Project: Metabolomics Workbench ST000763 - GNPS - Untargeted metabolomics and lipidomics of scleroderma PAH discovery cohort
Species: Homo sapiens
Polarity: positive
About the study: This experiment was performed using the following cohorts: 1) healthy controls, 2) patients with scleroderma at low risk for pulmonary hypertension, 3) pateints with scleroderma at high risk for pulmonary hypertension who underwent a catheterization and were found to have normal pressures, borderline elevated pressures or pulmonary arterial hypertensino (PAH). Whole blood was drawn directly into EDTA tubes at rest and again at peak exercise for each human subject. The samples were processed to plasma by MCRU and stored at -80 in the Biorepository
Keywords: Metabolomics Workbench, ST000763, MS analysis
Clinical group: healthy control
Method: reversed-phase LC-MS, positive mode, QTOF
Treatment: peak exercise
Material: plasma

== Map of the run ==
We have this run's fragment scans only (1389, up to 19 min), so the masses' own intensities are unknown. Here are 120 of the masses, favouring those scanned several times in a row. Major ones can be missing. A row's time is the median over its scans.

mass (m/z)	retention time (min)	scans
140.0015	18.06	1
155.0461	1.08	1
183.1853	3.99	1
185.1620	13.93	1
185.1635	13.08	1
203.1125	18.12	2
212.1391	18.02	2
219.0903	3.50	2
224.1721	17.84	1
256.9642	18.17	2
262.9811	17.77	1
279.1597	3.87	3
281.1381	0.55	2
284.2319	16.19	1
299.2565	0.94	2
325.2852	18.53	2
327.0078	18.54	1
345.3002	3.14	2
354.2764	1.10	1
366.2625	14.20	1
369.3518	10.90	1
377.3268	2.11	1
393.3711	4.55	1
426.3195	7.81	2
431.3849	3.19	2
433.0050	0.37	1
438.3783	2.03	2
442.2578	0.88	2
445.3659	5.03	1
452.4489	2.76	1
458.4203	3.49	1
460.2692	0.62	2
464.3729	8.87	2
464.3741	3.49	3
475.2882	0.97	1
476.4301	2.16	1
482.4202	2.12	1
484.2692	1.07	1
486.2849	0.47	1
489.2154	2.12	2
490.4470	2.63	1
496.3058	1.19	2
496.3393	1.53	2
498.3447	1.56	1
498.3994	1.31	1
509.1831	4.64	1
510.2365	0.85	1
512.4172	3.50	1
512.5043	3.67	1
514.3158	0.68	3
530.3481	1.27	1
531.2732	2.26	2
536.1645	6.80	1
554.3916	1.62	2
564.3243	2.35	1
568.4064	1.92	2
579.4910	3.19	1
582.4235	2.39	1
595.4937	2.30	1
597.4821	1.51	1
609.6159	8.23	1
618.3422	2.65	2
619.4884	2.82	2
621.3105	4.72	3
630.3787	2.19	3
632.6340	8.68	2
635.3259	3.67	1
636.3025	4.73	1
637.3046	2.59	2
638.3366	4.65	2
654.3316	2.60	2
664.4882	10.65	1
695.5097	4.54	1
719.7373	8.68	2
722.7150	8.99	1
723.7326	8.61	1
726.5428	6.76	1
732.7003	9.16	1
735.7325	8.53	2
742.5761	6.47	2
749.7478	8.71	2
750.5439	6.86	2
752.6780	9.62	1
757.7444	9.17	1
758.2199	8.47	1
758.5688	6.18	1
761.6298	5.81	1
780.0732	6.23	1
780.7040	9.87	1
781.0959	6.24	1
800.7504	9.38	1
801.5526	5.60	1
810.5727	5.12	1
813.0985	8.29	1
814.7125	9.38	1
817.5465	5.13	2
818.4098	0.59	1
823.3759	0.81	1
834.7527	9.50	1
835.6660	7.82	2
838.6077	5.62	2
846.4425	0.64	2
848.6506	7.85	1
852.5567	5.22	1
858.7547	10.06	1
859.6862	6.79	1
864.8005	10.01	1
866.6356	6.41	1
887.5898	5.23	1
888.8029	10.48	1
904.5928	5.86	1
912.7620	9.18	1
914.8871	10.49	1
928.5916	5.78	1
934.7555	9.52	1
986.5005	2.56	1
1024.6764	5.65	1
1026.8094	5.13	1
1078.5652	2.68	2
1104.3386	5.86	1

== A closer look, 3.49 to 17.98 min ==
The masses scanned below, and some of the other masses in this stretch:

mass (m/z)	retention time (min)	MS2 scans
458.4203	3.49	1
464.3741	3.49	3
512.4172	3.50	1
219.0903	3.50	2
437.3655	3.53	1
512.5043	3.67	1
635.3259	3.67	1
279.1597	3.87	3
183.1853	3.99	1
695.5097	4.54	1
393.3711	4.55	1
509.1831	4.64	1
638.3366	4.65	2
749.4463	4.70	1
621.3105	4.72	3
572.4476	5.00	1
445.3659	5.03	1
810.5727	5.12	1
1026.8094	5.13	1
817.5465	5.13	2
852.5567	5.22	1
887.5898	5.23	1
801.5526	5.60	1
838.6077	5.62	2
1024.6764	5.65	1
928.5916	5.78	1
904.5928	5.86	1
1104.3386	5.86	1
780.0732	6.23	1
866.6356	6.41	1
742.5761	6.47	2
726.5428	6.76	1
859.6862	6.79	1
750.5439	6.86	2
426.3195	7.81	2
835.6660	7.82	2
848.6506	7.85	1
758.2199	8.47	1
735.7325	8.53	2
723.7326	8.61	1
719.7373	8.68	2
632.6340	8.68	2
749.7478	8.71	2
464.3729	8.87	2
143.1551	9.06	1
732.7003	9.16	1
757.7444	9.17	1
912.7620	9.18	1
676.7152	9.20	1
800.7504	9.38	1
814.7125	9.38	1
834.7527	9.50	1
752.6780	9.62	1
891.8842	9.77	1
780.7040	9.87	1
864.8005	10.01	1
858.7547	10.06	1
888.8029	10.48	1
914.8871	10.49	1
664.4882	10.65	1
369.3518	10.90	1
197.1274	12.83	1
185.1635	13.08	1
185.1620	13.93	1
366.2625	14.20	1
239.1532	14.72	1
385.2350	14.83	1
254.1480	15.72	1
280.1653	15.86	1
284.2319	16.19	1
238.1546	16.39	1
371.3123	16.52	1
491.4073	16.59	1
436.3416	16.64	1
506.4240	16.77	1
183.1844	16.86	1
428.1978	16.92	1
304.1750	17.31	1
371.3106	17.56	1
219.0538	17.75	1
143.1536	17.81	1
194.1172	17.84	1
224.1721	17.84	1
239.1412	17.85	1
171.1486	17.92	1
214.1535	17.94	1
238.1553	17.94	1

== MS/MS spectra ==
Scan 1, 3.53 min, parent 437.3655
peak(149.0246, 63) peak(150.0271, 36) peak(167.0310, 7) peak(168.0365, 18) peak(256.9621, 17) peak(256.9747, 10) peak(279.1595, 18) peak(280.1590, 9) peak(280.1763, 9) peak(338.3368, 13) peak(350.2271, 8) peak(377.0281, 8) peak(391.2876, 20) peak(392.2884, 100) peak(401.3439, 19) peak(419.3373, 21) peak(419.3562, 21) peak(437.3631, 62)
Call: Precursor loses H2O to 419.3562, 2 H2O to 401.3439.

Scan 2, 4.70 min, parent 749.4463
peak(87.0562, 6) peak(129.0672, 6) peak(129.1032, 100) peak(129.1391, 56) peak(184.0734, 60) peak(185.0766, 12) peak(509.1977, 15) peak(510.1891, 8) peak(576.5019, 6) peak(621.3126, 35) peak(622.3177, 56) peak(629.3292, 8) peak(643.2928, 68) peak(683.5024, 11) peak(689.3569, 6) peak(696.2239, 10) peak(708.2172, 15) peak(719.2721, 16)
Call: Low-mass fragments fit 129.1391 C7H17N2+, 129.1032 C6H13N2O+, 87.0562 C3H7N2O+.

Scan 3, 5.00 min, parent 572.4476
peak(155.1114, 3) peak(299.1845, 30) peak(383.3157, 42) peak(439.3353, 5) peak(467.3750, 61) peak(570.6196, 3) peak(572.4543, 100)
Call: Tentative composition C32H62NO7+.
Peak assignments:
572.4543 precursor
467.3750 C28H51O5+
383.3157 C23H43O4+
299.1845 C16H27O5+

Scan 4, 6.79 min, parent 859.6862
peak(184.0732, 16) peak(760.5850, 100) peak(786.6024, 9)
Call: Likely formula C48H92NO8P ([M+NH4]+, ion C48H96N2O8P+). Confidence 0.72.
Peak assignments:
786.6024 C44H85NO8P+ loss of C4H11N
760.5850 C42H83NO8P+ loss of C6H13N
184.0732 C5H15NO4P+

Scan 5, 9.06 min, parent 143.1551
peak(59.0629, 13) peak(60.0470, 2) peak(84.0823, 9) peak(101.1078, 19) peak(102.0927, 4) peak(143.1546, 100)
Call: Precursor loses C3H6 to 101.1078, C3H9N to 84.0823. Low-mass fragments fit 101.1078 C5H13N2+.

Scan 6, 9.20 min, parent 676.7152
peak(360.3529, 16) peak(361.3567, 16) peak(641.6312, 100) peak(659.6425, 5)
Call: Likely inorganic or metal-containing ion. Confidence 0.80.

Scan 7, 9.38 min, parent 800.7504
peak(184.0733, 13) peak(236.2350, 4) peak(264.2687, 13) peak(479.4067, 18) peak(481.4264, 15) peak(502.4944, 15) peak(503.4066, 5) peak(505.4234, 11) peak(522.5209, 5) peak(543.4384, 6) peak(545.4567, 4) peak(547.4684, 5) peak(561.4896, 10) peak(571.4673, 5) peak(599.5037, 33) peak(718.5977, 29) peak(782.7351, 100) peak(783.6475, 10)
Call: Likely formula C52H97NO4 ([M+H]+, ion C52H98NO4+). A better scan would help confirm this. Confidence 0.81.
Possible structures for C52H97NO4 [M+H]+ (probability):
CCCCCC=CCC=CCCCCCCCC(=O)OCC(NC(=O)CCCCCCCCCCCCCCC)C(O)C=CCCCCCCCCCCCCC (in silico) 0.14
none of these 0.86
Peak assignments:
782.7351 C52H96NO3+ loss of H2O
561.4896 C36H65O4+
545.4567 C35H61O4+
505.4234 C32H57O4+
481.4264 C30H57O4+
264.2687 C18H34N+

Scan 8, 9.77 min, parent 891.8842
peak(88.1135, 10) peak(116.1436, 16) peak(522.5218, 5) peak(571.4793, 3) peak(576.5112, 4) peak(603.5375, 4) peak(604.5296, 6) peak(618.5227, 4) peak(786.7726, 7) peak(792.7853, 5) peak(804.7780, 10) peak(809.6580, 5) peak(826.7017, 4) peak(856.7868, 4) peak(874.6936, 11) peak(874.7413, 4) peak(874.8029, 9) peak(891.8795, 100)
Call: Low-mass fragments fit 116.1436 C7H18N+.

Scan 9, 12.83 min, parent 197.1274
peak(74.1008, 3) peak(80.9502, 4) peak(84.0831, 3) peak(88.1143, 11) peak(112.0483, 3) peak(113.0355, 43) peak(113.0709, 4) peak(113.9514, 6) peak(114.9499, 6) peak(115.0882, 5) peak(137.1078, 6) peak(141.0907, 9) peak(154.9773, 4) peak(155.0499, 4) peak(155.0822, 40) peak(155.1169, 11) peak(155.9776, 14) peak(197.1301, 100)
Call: Precursor loses C2H2O to 155.1169. Low-mass fragments fit 137.1078 C8H13N2+, 113.0709 C5H9N2O+.

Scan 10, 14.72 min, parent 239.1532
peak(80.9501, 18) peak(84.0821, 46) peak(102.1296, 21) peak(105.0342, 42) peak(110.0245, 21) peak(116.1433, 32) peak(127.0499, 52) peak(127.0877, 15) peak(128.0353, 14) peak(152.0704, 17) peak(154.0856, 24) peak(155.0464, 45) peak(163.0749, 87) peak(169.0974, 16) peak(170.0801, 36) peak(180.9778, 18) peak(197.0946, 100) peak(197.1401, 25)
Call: Low-mass fragments fit 116.1433 C7H18N+.

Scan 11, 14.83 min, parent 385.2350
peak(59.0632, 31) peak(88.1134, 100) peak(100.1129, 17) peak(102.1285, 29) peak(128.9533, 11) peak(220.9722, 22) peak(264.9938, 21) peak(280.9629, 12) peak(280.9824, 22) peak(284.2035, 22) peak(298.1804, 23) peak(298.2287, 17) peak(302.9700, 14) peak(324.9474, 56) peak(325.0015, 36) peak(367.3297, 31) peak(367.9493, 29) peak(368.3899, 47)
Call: Low-mass fragments fit 102.1285 C6H16N+, 100.1129 C6H14N+.

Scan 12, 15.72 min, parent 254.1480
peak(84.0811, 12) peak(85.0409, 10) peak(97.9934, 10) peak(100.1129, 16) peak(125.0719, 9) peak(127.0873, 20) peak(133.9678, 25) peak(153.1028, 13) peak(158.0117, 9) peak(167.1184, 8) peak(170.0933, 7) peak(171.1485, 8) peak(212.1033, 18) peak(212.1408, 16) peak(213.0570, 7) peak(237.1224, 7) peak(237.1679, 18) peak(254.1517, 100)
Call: Precursor loses NH3 to 237.1224. Low-mass fragments fit 127.0873 C6H11N2O+, 100.1129 C6H14N+, 84.0811 C5H10N+. Often a marker: 84.0811 (lysine or pipecolate immonium); isomers are possible.

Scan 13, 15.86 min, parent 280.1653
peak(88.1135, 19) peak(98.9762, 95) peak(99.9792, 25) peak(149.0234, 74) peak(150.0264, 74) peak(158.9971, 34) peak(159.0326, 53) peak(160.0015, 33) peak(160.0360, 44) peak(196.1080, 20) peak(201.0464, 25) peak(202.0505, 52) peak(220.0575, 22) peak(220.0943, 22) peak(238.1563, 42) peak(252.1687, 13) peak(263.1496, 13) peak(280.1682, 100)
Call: Precursor loses C2H2O to 238.1563.

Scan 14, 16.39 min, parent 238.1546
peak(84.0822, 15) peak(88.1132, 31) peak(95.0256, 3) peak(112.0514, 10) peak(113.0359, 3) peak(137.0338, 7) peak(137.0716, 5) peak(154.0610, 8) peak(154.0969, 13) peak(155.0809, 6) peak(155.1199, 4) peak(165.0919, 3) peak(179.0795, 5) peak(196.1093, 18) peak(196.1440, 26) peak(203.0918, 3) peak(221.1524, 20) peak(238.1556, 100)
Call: Tentative composition C12H20N3O2+. This ion alone may not settle the call. Confidence 0.73.
Peak assignments:
238.1556 precursor
221.1524 C12H19N3O+•
196.1440 C10H18N3O+ loss of C2H2O
165.0919 C10H13O2+ loss of C2H7N3
155.0809 C7H11N2O2+ loss of C5H9N
154.0969 C7H12N3O+ loss of C5H8O
154.0610 C6H8N3O2+ loss of C6H12
137.0716 C7H9N2O+
137.0338 C6H5N2O2+
112.0514 C4H6N3O+

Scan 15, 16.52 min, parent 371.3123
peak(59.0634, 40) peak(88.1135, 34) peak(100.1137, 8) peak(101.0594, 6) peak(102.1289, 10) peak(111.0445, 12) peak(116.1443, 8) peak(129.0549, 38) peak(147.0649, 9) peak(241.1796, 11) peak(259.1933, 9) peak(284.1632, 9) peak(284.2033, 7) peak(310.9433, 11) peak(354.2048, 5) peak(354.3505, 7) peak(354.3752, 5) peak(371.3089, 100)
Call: Low-mass fragments fit 129.0549 C6H9O3+, 116.1443 C7H18N+, 111.0445 C6H7O2+.

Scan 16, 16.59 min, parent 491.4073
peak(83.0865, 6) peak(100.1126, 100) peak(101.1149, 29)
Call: Low-mass fragments fit 100.1126 C6H14N+, 83.0865 C6H11+.

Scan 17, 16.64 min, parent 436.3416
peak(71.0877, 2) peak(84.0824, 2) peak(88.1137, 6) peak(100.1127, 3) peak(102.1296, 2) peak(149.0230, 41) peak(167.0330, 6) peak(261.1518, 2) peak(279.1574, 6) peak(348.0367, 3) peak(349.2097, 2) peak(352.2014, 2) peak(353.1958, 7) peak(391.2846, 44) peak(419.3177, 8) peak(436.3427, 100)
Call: Tentative composition C26H46NO4+. This ion alone may not settle the call. Confidence 0.61.
Peak assignments:
436.3427 precursor
419.3177 C26H43O4+ loss of NH3
391.2846 C24H39O4+ loss of C2H7N
167.0330 C8H7O4+
149.0230 C8H5O3+

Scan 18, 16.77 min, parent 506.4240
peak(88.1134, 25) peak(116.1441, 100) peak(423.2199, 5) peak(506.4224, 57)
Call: Low-mass fragments fit 116.1441 C7H18N+. Formula candidates: C28H60NO4S+ 0.12.

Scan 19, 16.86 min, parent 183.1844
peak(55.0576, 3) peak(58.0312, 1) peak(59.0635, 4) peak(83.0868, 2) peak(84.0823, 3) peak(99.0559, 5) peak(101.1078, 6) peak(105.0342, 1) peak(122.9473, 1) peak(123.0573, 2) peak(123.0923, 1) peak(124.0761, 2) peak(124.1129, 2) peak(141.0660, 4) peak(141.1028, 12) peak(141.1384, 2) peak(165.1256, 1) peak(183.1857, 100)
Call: Likely formula C11H22N2 ([M+H]+, ion C11H23N2+).

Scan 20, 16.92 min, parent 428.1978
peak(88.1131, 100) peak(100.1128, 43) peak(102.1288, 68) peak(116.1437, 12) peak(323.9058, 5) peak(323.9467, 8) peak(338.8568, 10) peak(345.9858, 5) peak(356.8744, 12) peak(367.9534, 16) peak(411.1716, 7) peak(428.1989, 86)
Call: Low-mass fragments fit 116.1437 C7H18N+, 100.1128 C6H14N+.

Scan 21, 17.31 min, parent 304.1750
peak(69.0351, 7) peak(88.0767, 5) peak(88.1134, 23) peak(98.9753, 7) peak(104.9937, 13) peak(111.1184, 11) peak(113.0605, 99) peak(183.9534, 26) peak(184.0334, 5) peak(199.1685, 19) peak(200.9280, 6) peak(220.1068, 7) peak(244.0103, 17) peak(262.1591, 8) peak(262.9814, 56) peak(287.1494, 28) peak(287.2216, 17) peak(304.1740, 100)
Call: Precursor loses NH3 to 287.1494. Low-mass fragments fit 113.0605 C6H9O2+.

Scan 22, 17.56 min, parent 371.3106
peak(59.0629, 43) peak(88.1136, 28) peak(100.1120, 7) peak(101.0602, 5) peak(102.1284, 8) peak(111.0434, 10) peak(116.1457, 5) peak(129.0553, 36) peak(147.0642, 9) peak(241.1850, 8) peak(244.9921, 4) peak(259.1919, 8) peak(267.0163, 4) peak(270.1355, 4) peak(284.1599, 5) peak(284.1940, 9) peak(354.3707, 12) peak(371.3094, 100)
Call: Low-mass fragments fit 129.0553 C6H9O3+, 102.1284 C6H16N+, 101.0602 C5H9O2+, 100.1120 C6H14N+.

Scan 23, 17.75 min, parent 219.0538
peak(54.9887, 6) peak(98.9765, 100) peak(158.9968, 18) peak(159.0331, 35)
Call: Likely metal adduct ion. Confidence 0.60.

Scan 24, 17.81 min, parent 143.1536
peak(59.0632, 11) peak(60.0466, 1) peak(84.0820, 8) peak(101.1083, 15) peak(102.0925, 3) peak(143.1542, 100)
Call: Likely formula C8H18N2 ([M+H]+, ion C8H19N2+).

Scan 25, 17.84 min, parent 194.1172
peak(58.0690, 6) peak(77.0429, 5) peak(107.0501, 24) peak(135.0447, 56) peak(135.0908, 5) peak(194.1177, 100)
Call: Composition C11H16NO2+; not identified further. A better scan would help confirm this. Confidence 0.97.
Peak assignments:
194.1177 precursor
135.0447 C8H7O2+ loss of C3H9N
107.0501 C7H7O+ loss of C4H9NO

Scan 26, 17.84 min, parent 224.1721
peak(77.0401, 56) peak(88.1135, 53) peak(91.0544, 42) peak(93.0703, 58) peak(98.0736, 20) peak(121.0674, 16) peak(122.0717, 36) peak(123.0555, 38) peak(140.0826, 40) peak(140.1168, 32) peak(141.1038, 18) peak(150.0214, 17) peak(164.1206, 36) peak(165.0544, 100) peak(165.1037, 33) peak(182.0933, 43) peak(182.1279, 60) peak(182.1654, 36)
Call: Unknown.

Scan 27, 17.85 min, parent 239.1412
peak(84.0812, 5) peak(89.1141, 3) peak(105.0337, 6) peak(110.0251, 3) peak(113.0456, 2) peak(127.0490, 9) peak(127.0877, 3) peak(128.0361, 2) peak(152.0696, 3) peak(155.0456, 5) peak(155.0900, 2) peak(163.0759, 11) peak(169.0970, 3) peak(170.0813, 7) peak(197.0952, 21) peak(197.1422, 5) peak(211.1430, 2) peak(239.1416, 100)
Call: Precursor loses C3H6 to 197.0952. Low-mass fragments fit 84.0812 C5H10N+. Often a marker: 84.0812 (lysine or pipecolate immonium); isomers are possible.

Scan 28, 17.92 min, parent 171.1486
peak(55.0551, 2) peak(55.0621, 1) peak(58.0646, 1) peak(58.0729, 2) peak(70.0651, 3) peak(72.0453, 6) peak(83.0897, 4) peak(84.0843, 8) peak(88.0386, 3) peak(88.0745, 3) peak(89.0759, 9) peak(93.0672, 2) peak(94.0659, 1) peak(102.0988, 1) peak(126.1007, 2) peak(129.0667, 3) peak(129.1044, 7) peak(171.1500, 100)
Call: Likely formula C9H18N2O ([M+H]+, ion C9H19N2O+).

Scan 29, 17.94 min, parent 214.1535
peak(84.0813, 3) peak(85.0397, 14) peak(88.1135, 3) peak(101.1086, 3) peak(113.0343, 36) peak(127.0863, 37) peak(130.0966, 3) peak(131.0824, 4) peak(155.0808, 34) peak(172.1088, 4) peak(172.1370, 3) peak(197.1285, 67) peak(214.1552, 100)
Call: Tentative composition C10H20N3O2+. Confidence 0.74.
Peak assignments:
214.1552 precursor
197.1285 C10H17N2O2+ loss of NH3
172.1088 C7H14N3O2+ loss of C3H6
155.0808 C7H11N2O2+ loss of C3H9N
131.0824 C5H11N2O2+ loss of C5H9N
130.0966 C5H12N3O+ loss of C5H8O
127.0863 C6H11N2O+ loss of C4H9NO
113.0343 C4H5N2O2+
85.0397 C3H5N2O+
84.0813 C5H10N+

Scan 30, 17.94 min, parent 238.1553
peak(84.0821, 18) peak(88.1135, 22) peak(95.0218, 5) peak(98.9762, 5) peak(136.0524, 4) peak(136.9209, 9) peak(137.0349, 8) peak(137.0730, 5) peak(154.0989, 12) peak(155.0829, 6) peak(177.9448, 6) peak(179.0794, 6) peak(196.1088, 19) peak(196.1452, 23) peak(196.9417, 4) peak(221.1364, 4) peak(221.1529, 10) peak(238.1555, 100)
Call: Tentative composition C12H20N3O2+. This ion alone may not settle the call.

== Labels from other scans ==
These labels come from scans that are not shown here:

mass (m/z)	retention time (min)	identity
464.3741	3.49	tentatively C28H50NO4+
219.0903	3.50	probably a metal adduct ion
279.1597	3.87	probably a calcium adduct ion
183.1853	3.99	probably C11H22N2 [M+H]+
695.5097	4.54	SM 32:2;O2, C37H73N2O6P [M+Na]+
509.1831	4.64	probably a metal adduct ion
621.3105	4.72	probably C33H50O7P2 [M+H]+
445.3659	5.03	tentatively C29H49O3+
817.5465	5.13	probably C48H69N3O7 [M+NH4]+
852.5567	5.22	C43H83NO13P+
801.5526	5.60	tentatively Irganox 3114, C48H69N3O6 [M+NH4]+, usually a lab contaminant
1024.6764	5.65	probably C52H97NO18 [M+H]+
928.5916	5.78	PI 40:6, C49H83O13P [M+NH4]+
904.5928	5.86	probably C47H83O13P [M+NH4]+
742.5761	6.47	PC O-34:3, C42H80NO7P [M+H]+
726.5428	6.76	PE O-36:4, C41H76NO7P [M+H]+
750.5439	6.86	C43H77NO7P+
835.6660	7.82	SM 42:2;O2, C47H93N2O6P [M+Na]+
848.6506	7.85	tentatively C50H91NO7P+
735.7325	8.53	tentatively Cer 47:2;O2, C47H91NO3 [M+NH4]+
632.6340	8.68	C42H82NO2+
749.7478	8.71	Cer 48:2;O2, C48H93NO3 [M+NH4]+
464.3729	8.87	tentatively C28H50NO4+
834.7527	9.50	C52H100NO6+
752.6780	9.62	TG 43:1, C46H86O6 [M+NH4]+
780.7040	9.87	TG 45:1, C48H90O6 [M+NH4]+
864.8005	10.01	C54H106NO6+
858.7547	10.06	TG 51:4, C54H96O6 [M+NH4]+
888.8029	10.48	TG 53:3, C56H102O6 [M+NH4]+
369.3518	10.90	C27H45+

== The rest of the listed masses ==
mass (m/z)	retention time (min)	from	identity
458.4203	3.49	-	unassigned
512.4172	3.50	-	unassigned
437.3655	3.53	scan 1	unassigned
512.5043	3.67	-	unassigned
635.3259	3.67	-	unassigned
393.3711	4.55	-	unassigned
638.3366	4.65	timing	probably [M+NH4]+ of the molecule that gives 621.3105 (C33H50O7P2)
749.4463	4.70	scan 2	unassigned
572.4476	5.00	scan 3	tentatively C32H62NO7+
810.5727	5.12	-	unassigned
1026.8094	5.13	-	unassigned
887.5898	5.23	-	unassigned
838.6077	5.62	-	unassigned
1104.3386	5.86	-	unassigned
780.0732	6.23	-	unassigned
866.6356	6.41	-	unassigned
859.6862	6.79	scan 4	probably C48H92NO8P [M+NH4]+
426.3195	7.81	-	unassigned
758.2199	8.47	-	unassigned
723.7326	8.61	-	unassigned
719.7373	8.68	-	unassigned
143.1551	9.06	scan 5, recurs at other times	unassigned (perhaps background, or a peak's tail)
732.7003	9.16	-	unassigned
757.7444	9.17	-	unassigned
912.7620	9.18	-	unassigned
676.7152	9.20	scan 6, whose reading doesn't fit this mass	unassigned
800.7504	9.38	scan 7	probably C52H97NO4 [M+H]+
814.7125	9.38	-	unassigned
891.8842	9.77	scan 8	unassigned
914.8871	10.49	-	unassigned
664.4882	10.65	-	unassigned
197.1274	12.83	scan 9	unassigned
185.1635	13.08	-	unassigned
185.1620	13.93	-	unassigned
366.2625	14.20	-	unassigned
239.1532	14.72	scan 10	unassigned
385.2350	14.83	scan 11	unassigned
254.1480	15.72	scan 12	unassigned
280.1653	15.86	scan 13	unassigned
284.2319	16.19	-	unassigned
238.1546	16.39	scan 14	tentatively C12H20N3O2+
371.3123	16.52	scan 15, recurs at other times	unassigned (perhaps background, or a peak's tail)
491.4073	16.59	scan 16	unassigned
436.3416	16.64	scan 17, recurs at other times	tentatively C26H46NO4+ (perhaps background, or a peak's tail)
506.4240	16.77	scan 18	unassigned
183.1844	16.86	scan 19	probably C11H22N2 [M+H]+
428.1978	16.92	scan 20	unassigned
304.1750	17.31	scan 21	unassigned
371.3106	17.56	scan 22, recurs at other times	unassigned (perhaps background, or a peak's tail)
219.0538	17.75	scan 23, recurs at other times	probably a metal adduct ion (perhaps background, or a peak's tail)
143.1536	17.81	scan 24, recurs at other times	probably C8H18N2 [M+H]+ (perhaps background, or a peak's tail)
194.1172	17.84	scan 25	probably C11H16NO2+
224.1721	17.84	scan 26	unassigned
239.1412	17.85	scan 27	unassigned
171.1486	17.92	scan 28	probably C9H18N2O [M+H]+
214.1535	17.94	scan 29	tentatively C10H20N3O2+
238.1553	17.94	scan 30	tentatively C12H20N3O2+

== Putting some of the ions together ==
- At 4.72 min, 2 masses probably come from one molecule, C33H50O7P2: 621.3105 [M+H]+ and 638.3366 [M+NH4]+.